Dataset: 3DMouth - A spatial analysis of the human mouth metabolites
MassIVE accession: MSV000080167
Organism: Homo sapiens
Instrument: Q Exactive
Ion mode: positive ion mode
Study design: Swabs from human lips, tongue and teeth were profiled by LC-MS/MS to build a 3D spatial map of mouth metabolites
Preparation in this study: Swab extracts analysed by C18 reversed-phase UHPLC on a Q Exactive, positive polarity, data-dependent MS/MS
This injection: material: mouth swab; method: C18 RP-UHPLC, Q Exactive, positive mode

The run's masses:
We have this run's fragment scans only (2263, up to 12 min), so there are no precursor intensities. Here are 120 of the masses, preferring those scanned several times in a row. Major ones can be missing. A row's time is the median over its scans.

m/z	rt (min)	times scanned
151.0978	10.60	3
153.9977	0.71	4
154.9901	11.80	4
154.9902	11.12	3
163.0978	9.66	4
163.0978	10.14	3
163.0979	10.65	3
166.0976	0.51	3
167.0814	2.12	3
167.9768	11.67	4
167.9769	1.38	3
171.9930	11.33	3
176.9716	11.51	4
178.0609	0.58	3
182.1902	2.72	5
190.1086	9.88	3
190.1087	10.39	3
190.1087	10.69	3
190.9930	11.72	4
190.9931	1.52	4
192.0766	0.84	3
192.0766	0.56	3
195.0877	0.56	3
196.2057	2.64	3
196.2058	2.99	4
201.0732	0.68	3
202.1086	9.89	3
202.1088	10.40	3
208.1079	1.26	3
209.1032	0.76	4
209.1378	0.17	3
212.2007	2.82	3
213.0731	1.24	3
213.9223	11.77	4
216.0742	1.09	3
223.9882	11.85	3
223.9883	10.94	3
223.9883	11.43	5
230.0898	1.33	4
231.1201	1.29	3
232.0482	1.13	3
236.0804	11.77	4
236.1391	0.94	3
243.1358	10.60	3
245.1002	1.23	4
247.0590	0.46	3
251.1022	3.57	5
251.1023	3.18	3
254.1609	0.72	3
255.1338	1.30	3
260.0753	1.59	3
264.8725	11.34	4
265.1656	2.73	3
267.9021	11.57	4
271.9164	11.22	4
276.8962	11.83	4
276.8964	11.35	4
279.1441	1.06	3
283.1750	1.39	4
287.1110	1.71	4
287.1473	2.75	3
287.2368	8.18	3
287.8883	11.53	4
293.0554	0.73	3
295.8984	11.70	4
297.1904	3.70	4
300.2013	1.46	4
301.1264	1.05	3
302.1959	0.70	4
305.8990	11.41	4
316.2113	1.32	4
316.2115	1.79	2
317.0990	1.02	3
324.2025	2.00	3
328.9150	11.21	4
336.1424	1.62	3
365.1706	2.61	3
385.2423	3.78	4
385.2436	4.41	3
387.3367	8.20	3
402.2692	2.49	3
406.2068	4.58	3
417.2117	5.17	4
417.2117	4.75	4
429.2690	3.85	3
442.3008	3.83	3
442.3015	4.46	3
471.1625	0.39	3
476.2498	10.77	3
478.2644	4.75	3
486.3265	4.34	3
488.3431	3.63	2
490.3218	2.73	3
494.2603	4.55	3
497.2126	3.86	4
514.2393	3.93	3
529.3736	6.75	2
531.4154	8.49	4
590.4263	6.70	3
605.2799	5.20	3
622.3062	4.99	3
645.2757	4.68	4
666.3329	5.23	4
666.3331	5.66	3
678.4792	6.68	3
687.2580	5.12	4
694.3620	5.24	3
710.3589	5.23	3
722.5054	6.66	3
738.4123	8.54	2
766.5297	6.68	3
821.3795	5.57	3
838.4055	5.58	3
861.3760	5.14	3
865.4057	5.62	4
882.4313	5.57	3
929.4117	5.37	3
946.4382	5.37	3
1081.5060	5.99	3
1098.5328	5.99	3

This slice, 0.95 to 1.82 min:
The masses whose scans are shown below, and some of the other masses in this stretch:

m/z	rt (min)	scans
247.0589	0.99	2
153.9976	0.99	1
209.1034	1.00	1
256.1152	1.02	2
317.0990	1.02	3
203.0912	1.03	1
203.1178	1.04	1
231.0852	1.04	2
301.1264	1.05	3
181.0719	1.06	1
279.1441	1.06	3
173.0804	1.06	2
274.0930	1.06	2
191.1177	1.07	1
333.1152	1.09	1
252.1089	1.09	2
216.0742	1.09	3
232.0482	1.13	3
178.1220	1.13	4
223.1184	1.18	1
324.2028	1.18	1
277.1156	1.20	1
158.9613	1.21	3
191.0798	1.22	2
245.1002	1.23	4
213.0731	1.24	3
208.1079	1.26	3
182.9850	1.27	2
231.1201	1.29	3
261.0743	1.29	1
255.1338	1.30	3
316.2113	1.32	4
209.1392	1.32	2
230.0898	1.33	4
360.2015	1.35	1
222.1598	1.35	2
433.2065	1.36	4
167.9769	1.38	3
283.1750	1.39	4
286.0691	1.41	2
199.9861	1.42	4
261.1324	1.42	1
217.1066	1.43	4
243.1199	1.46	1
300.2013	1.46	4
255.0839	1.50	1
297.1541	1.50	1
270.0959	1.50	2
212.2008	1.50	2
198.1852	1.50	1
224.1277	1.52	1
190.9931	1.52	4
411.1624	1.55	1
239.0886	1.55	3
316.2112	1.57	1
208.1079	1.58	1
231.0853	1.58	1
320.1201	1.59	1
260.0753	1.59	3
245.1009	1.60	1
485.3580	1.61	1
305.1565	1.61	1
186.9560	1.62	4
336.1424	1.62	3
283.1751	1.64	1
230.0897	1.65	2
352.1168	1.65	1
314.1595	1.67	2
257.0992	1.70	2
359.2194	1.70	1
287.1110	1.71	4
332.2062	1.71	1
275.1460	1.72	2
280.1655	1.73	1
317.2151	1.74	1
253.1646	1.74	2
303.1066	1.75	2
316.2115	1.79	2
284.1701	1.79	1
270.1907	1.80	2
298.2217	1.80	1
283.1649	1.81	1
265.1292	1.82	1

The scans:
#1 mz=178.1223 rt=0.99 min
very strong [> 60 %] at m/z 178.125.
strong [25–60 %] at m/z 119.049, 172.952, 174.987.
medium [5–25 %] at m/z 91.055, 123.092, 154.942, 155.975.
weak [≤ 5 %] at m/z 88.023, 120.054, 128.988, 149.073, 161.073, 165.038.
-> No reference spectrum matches. No confident formula. Losses from the precursor: C3H9N to 119.049. By mass alone: 123.092 C7H11N2+, 91.055 C7H7+.

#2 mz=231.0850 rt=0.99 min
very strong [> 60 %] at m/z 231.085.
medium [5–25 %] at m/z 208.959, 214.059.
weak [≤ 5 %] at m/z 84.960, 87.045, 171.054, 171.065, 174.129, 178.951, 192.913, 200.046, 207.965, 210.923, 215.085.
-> Best ion formula, uncertain: C9H12N4NaO2+. A better scan would help confirm this.

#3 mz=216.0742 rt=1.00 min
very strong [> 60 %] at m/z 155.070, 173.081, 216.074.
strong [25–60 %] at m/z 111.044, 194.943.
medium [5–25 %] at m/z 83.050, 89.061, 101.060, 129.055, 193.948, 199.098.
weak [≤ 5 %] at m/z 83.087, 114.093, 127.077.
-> Best ion formula, uncertain: C9H11N3NaO2+. This ion alone may not settle the call.

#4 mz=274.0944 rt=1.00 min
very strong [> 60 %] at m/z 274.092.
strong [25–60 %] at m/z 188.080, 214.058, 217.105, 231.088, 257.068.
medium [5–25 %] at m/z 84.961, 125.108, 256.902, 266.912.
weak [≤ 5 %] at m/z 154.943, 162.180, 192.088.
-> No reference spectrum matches. No confident formula. Losses from the precursor: NH3 to 257.068, HNCO to 231.088. By mass alone: 125.108 C7H13N2+.

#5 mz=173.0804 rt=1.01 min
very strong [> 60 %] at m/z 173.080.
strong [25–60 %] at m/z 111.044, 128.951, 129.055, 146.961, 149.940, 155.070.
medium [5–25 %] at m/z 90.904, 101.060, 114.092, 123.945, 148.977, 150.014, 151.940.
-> Best ion formula, uncertain: C8H13O4+. May be an in-source fragment. Some main peaks are unassigned, so the spectrum may be mixed.

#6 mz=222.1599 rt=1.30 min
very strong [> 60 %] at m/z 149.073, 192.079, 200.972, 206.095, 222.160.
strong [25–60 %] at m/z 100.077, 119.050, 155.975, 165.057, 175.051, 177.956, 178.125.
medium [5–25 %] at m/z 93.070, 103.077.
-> Likely formula C12H19N3O ([M+H]+, ion C12H20N3O+). Some main peaks are unassigned, so the spectrum may be mixed.

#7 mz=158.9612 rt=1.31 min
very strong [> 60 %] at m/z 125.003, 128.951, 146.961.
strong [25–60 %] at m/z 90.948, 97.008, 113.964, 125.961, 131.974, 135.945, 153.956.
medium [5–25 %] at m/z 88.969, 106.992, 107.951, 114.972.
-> Likely inorganic or metal-containing ion.

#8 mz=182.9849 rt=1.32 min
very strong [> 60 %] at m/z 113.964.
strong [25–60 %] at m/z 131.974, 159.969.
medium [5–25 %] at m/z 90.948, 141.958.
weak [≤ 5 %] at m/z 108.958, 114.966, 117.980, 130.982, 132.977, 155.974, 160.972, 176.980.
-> Likely inorganic or metal-containing ion.

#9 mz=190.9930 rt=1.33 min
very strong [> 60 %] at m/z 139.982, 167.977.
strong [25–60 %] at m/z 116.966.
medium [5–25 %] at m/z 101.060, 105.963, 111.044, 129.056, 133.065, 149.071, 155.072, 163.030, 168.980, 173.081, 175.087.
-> Likely inorganic or metal-containing ion.

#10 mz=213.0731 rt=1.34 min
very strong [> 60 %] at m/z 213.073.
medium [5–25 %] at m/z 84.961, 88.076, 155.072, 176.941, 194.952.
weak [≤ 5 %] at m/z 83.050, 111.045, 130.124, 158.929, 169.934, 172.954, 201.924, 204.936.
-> Best ion formula, uncertain: C8H14NaO5+. A better scan would help confirm this.

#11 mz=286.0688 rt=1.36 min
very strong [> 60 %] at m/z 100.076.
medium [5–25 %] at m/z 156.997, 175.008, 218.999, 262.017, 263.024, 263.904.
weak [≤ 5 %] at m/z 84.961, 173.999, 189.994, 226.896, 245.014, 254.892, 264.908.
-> Likely inorganic or metal-containing ion. A better scan would help confirm this.

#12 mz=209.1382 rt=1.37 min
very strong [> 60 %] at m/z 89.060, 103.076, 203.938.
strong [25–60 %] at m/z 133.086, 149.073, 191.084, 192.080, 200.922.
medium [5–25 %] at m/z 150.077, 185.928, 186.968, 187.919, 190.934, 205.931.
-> [M+H]+ of C9H20O5; a weak lead is COCCOCCOCCOCCO or something close to it. Some main peaks are unassigned, so the spectrum may be mixed.

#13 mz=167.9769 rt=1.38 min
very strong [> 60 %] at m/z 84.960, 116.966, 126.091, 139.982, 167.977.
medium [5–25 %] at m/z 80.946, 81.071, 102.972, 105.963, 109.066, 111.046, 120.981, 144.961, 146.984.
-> Likely inorganic or metal-containing ion.

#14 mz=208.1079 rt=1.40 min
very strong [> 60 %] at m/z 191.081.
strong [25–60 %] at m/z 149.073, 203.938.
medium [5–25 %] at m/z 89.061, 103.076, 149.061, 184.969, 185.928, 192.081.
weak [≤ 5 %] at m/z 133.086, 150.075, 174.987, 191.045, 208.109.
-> Best ion formula, uncertain: C10H14N3O2+. A better scan would help confirm this.
Assigned peaks:
  208.109: C10H14N3O2+ (precursor)
  191.081: C10H11N2O2+ (loss of NH3)
  149.061: C9H9O2+ (loss of CH5N3)
  103.076: C5H11O2+

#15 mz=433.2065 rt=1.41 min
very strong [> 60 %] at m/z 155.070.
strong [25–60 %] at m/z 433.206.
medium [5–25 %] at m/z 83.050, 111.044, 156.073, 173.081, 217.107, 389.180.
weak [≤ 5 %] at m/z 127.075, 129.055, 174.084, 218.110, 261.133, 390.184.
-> [M+H]+ of C20H32O10; best candidate, uncertain: 1,4,7,14,17,20-hexaoxacyclohexacosane-8,13,21,26-tetrone, O=C1CCCCC(=O)OCCOCCOC(=O)CCCCC(=O)OCCOCCO1.
Assigned peaks:
  433.206: C20H33O10+ (precursor)
  389.180: C18H29O9+ (loss of C2H4O)
  217.107: C10H17O5+
  173.081: C8H13O4+
  129.055: C6H9O3+
  127.075: C7H11O2+
  111.044: C6H7O2+
  83.050: C5H7O+
Chance of each structure for C20H32O10 [M+H]+:
  1,4,7,14,17,20-hexaoxacyclohexacosane-8,13,21,26-tetrone, O=C1CCCCC(=O)OCCOCCOC(=O)CCCCC(=O)OCCOCCO1 (0.67)
  not listed (0.33)

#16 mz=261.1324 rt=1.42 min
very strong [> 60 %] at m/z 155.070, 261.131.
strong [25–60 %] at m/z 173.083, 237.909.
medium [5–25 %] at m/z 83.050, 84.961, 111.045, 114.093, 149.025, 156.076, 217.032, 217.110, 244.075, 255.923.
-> Likely magnesium adduct ion: MgC12H19N3O2+.

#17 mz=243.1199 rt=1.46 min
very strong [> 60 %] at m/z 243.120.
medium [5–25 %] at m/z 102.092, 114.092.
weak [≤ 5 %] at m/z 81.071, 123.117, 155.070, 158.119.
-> Ion formula C10H20NaO5+; adduct and structure open. This ion alone may not settle the call.

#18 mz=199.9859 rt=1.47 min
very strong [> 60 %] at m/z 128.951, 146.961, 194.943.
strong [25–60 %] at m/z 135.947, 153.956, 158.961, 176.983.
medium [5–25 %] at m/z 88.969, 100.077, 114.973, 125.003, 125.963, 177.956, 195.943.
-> Likely inorganic or metal-containing ion.

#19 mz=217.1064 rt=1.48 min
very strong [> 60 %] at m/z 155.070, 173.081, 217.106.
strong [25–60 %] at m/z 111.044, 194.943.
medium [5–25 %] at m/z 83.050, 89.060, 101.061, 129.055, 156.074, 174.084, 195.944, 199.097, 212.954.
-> [M+H]+ of C10H16O5; best candidate, uncertain: Lactone G (AA-DEG), O=C1CCCCC(=O)OCCOCCO1. A better scan would help confirm this.
Assigned peaks:
  217.106: C10H17O5+ (precursor)
  199.097: C10H15O4+ (loss of H2O)
  173.081: C8H13O4+ (loss of C2H4O)
  129.055: C6H9O3+ (loss of C4H8O2)
  111.044: C6H7O2+
  101.061: C5H9O2+
  89.060: C4H9O2+
  83.050: C5H7O+
Chance of each structure for C10H16O5 [M+H]+:
  Lactone G (AA-DEG), O=C1CCCCC(=O)OCCOCCO1 (0.56)
  not listed (0.44)

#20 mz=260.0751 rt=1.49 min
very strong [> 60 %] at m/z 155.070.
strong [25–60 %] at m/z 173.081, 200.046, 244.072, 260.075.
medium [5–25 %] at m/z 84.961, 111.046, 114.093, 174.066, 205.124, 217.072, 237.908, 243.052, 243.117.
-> Best ion formula, uncertain: C9H11N5NaO3+. A better scan would help confirm this.

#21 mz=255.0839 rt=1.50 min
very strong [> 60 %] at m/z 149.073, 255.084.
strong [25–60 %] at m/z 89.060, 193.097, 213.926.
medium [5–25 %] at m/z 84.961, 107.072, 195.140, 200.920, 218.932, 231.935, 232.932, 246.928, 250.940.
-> Best ion formula, uncertain: C10H16NaO6+. This ion alone may not settle the call. Some main peaks are unassigned, so the spectrum may be mixed.

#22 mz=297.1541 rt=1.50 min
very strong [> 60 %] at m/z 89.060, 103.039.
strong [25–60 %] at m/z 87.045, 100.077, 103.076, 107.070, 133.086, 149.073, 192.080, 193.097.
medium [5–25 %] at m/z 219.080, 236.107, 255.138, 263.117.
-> Likely formula C12H24O8 ([M+H]+, ion C12H25O8+).
Assigned peaks:
  107.070: C4H11O3+
  103.076: C5H11O2+
  103.039: C4H7O3+
  89.060: C4H9O2+
  87.045: C4H7O2+

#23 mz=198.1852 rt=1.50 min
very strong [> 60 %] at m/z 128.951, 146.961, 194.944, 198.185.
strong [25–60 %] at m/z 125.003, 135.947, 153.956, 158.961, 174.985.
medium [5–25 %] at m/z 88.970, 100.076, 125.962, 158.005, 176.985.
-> Best ion formula, uncertain: C12H24NO+. A better scan would help confirm this. Some main peaks are unassigned, so the spectrum may be mixed.

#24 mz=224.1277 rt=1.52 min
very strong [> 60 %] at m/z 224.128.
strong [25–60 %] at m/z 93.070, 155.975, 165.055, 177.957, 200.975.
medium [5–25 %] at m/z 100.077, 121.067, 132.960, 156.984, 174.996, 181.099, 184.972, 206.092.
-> Best ion formula, uncertain: C12H18NO3+. A better scan would help confirm this.

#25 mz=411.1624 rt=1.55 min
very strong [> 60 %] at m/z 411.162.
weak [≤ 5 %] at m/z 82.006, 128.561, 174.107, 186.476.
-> Best ion formula, uncertain: C16H23N6O7+. A better scan would help confirm this.

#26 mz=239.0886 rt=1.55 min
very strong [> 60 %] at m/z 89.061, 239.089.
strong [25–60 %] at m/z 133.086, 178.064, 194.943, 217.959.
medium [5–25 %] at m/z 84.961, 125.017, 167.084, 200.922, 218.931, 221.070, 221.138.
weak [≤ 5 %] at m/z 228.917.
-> Best ion formula, uncertain: C10H16NaO5+. This ion alone may not settle the call.

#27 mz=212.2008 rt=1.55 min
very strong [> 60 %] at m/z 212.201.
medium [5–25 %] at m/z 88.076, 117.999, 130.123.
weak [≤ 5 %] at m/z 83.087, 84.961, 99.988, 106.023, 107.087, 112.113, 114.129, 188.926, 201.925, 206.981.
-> Likely formula C13H25NO ([M+H]+, ion C13H26NO+).

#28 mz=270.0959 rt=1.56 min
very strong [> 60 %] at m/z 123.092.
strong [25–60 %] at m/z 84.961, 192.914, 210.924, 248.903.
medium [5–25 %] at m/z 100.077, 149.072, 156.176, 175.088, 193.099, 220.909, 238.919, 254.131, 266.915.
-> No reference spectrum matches. No confident formula. By mass alone: 123.092 C7H11N2+.

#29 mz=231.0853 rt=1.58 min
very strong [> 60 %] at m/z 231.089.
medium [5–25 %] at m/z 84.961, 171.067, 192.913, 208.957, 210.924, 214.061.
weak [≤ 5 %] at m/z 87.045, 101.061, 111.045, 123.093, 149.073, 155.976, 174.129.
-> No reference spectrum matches. No confident formula. By mass alone: 123.093 C7H11N2+, 87.045 C4H7O2+.

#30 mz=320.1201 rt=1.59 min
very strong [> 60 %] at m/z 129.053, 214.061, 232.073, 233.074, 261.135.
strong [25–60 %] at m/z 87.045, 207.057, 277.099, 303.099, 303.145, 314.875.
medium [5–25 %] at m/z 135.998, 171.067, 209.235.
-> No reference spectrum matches. No confident formula. By mass alone: 87.045 C4H7O2+.

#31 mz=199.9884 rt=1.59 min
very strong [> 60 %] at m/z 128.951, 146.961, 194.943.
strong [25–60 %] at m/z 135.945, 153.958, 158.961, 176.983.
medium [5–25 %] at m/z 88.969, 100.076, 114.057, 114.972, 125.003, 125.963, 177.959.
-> Likely inorganic or metal-containing ion.

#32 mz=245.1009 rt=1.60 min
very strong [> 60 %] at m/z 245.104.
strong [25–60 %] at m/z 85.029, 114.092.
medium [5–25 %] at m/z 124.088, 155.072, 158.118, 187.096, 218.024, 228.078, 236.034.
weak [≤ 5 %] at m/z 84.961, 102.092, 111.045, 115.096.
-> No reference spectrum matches. Candidate ion formulas, none certain: C10H14N4NaO2+ 0.08. By mass alone: 85.029 C4H5O2+.

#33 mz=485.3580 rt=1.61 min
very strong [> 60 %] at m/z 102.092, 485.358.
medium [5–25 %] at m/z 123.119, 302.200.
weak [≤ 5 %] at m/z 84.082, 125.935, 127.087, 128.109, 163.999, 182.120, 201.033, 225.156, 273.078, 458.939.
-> Likely CC1(C)CC(OC(=O)CCC(=O)OC2CC(C)(C)N(CCO)C(C)(C)C2)CC(C)(C)N1CCO (C26H48N2O6, [M+H]+).
Assigned peaks:
  485.358: C26H49N2O6+ (precursor)
  102.092: C5H12NO+
  84.082: C5H10N+ tetrahydropyridinium (piperidine type)
Chance of each structure for C26H48N2O6 [M+H]+:
  CC1(C)CC(OC(=O)CCC(=O)OC2CC(C)(C)N(CCO)C(C)(C)C2)CC(C)(C)N1CCO (0.71)
  CCON1C(C)(C)CC(OC(=O)CCC(=O)OC2CC(C)(C)N(OCC)C(C)(C)C2)CC1(C)C (0.04)
  not listed (0.25)

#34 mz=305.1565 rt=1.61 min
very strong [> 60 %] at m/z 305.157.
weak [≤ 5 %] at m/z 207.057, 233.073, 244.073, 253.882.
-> Best ion formula, uncertain: C12H26NaO7+. A better scan would help confirm this.

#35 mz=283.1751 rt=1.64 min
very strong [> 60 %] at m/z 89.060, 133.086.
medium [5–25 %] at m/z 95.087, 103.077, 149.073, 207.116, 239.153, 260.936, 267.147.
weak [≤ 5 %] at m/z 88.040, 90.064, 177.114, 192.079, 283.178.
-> [M+H]+ of C12H26O7: Hexaethylene glycol, OCCOCCOCCOCCOCCOCCO.
Assigned peaks:
  283.178: C12H27O7+ (precursor)
  177.114: C8H17O4+ (piece *CCOCCOCCOCCO)
  103.077: C5H11O2+
  95.087: C7H11+
  89.060: C4H9O2+ (piece *CCOCCO)
Chance of each structure for C12H26O7 [M+H]+:
  Hexaethylene glycol, OCCOCCOCCOCCOCCOCCO (0.90)
  not listed (0.10)

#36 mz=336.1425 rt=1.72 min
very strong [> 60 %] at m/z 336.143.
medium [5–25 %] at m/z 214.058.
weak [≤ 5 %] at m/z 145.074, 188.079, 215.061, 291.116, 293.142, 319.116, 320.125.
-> Likely formula C16H19N5O2 ([M+Na]+, ion C16H19N5NaO2+).
Assigned peaks:
  336.143: C16H19N5NaO2+ (precursor)
  319.116: C16H16N4NaO2+ (loss of NH3)
  214.058: C9H9N3NaO2+
  188.079: C8H11N3NaO+

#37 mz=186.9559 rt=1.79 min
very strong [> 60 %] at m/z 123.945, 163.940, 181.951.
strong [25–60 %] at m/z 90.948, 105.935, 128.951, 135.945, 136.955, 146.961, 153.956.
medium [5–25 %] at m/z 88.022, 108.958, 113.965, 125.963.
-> Likely inorganic or metal-containing ion.

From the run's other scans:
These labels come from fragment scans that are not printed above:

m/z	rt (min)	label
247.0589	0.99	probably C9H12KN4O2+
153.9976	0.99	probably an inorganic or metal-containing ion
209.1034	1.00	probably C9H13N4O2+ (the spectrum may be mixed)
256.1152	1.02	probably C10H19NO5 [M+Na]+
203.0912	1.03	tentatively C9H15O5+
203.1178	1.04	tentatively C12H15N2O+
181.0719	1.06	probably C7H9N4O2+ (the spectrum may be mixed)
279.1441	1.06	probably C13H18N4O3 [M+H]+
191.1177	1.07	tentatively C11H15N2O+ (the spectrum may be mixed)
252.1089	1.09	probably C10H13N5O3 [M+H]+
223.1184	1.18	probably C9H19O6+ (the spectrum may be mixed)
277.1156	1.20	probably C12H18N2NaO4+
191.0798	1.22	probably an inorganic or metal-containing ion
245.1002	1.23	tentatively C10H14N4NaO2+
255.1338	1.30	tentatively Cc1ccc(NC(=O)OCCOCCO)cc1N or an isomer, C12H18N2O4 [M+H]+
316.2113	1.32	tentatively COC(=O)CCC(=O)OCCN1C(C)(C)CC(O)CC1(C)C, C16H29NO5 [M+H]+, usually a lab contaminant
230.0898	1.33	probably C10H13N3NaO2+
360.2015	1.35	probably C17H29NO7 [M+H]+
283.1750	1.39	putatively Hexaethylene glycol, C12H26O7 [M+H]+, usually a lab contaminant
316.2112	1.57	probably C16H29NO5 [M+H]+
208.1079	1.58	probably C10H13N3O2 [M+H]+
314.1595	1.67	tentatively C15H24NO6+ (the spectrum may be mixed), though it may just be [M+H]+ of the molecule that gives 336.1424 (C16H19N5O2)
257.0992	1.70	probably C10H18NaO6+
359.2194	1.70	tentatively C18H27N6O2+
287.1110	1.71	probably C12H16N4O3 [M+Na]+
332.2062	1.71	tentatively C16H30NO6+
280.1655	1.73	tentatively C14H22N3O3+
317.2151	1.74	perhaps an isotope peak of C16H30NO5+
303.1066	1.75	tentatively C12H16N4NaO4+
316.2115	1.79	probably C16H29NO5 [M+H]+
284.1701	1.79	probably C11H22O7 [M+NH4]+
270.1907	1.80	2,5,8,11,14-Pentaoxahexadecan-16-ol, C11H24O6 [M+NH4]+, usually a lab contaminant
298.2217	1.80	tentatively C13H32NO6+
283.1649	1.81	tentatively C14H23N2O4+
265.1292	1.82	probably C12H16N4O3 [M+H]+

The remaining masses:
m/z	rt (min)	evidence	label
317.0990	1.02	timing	probably [M+K]+ of the molecule that gives 279.1441 (C13H18N4O3)
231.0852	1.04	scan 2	tentatively C9H12N4NaO2+
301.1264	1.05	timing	probably [M+Na]+ of the molecule that gives 279.1441 (C13H18N4O3)
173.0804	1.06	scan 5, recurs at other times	tentatively C8H13O4+ (the spectrum may be mixed) (perhaps background, or a peak's tail)
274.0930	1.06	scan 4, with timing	probably [M+Na]+ of the molecule that gives 252.1089 (C10H13N5O3)
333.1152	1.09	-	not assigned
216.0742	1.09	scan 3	tentatively C9H11N3NaO2+
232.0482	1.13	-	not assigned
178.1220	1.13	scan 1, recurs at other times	not assigned (perhaps background, or a peak's tail)
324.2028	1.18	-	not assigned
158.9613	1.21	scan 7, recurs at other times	probably an inorganic or metal-containing ion (perhaps background, or a peak's tail)
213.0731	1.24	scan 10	tentatively C8H14NaO5+
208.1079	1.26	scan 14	tentatively C10H14N3O2+
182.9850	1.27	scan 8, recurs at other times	probably an inorganic or metal-containing ion (perhaps background, or a peak's tail)
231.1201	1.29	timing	probably [M+Na]+ of the molecule that gives 209.1392 (tentatively COCCOCCOCCOCCO or an isomer), usually a lab contaminant
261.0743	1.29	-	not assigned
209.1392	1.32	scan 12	tentatively COCCOCCOCCOCCO or an isomer, C9H20O5 [M+H]+ (the spectrum may be mixed), usually a lab contaminant
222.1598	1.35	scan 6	probably C12H19N3O [M+H]+ (the spectrum may be mixed)
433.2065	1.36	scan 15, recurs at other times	tentatively 1,4,7,14,17,20-hexaoxacyclohexacosane-8,13,21,26-tetrone, C20H32O10 [M+H]+, usually a lab contaminant (perhaps background, or a peak's tail)
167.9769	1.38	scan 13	probably an inorganic or metal-containing ion
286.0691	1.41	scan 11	probably an inorganic or metal-containing ion
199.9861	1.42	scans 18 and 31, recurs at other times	probably an inorganic or metal-containing ion (perhaps background, or a peak's tail)
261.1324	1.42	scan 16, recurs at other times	probably a magnesium adduct ion (perhaps background, or a peak's tail)
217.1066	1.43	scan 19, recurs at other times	tentatively Lactone G (AA-DEG), C10H16O5 [M+H]+, usually a lab contaminant (perhaps background, or a peak's tail)
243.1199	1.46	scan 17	probably C10H20NaO5+
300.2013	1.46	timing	probably [M+NH4]+ of the molecule that gives 283.1750 (putatively Hexaethylene glycol), usually a lab contaminant
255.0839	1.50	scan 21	tentatively C10H16NaO6+ (the spectrum may be mixed)
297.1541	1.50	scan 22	probably C12H24O8 [M+H]+
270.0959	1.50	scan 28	not assigned
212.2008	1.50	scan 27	probably C13H25NO [M+H]+
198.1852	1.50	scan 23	tentatively C12H24NO+ (the spectrum may be mixed)
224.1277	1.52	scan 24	tentatively C12H18NO3+
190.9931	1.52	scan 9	probably an inorganic or metal-containing ion
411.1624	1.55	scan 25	tentatively C16H23N6O7+
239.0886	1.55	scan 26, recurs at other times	tentatively C10H16NaO5+ (perhaps background, or a peak's tail)
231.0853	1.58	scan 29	not assigned
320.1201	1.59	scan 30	not assigned
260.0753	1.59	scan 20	tentatively C9H11N5NaO3+
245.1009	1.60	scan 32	not assigned
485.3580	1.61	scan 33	likely CC1(C)CC(OC(=O)CCC(=O)OC2CC(C)(C)N(CCO)C(C)(C)C2)CC(C)(C)N1CCO, C26H48N2O6 [M+H]+, usually a lab contaminant
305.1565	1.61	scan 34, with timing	probably [M+Na]+ of the molecule that gives 283.1751 (Hexaethylene glycol), usually a lab contaminant
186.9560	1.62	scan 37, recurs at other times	probably an inorganic or metal-containing ion (perhaps background, or a peak's tail)
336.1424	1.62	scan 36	probably C16H19N5O2 [M+Na]+
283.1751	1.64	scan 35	Hexaethylene glycol, C12H26O7 [M+H]+, usually a lab contaminant
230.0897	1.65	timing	probably [M+Na]+ of the molecule that gives 208.1079 (C10H13N3O2)
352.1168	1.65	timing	probably [M+K]+ of the molecule that gives 336.1424 (C16H19N5O2)
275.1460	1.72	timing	probably [M+Na]+ of the molecule that gives 270.1907 (2,5,8,11,14-Pentaoxahexadecan-16-ol), usually a lab contaminant
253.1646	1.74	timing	probably [M+H]+ of the molecule that gives 270.1907 (2,5,8,11,14-Pentaoxahexadecan-16-ol), usually a lab contaminant

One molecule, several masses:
- At 1.06 min, 3 masses probably come from one molecule, C13H18N4O3: 279.1441 [M+H]+, 301.1264 [M+Na]+ and 317.0990 [M+K]+.
- At 1.09 min, 2 masses probably come from one molecule, C10H13N5O3: 252.1089 [M+H]+ and 274.0930 [M+Na]+.
- At 1.32 min, 2 masses probably come from one molecule, tentatively COCCOCCOCCOCCO or an isomer (C9H20O5), usually a lab contaminant: 209.1392 [M+H]+ and 231.1201 [M+Na]+.
- At 1.39 min, 2 masses probably come from one molecule, putatively Hexaethylene glycol (C12H26O7), usually a lab contaminant: 283.1750 [M+H]+ and 300.2013 [M+NH4]+.
- At 1.58 min, 2 masses probably come from one molecule, C10H13N3O2: 208.1079 [M+H]+ and 230.0897 [M+Na]+.
- At 1.62 min, 2 masses probably come from one molecule, C16H19N5O2: 336.1424 [M+Na]+ and 352.1168 [M+K]+.
- At 1.64 min, 2 masses probably come from one molecule, Hexaethylene glycol (C12H26O7), usually a lab contaminant: 283.1751 [M+H]+ and 305.1565 [M+Na]+.
- At 1.80 min, 3 masses probably come from one molecule, 2,5,8,11,14-Pentaoxahexadecan-16-ol (C11H24O6), usually a lab contaminant: 270.1907 [M+NH4]+, 253.1646 [M+H]+ and 275.1460 [M+Na]+.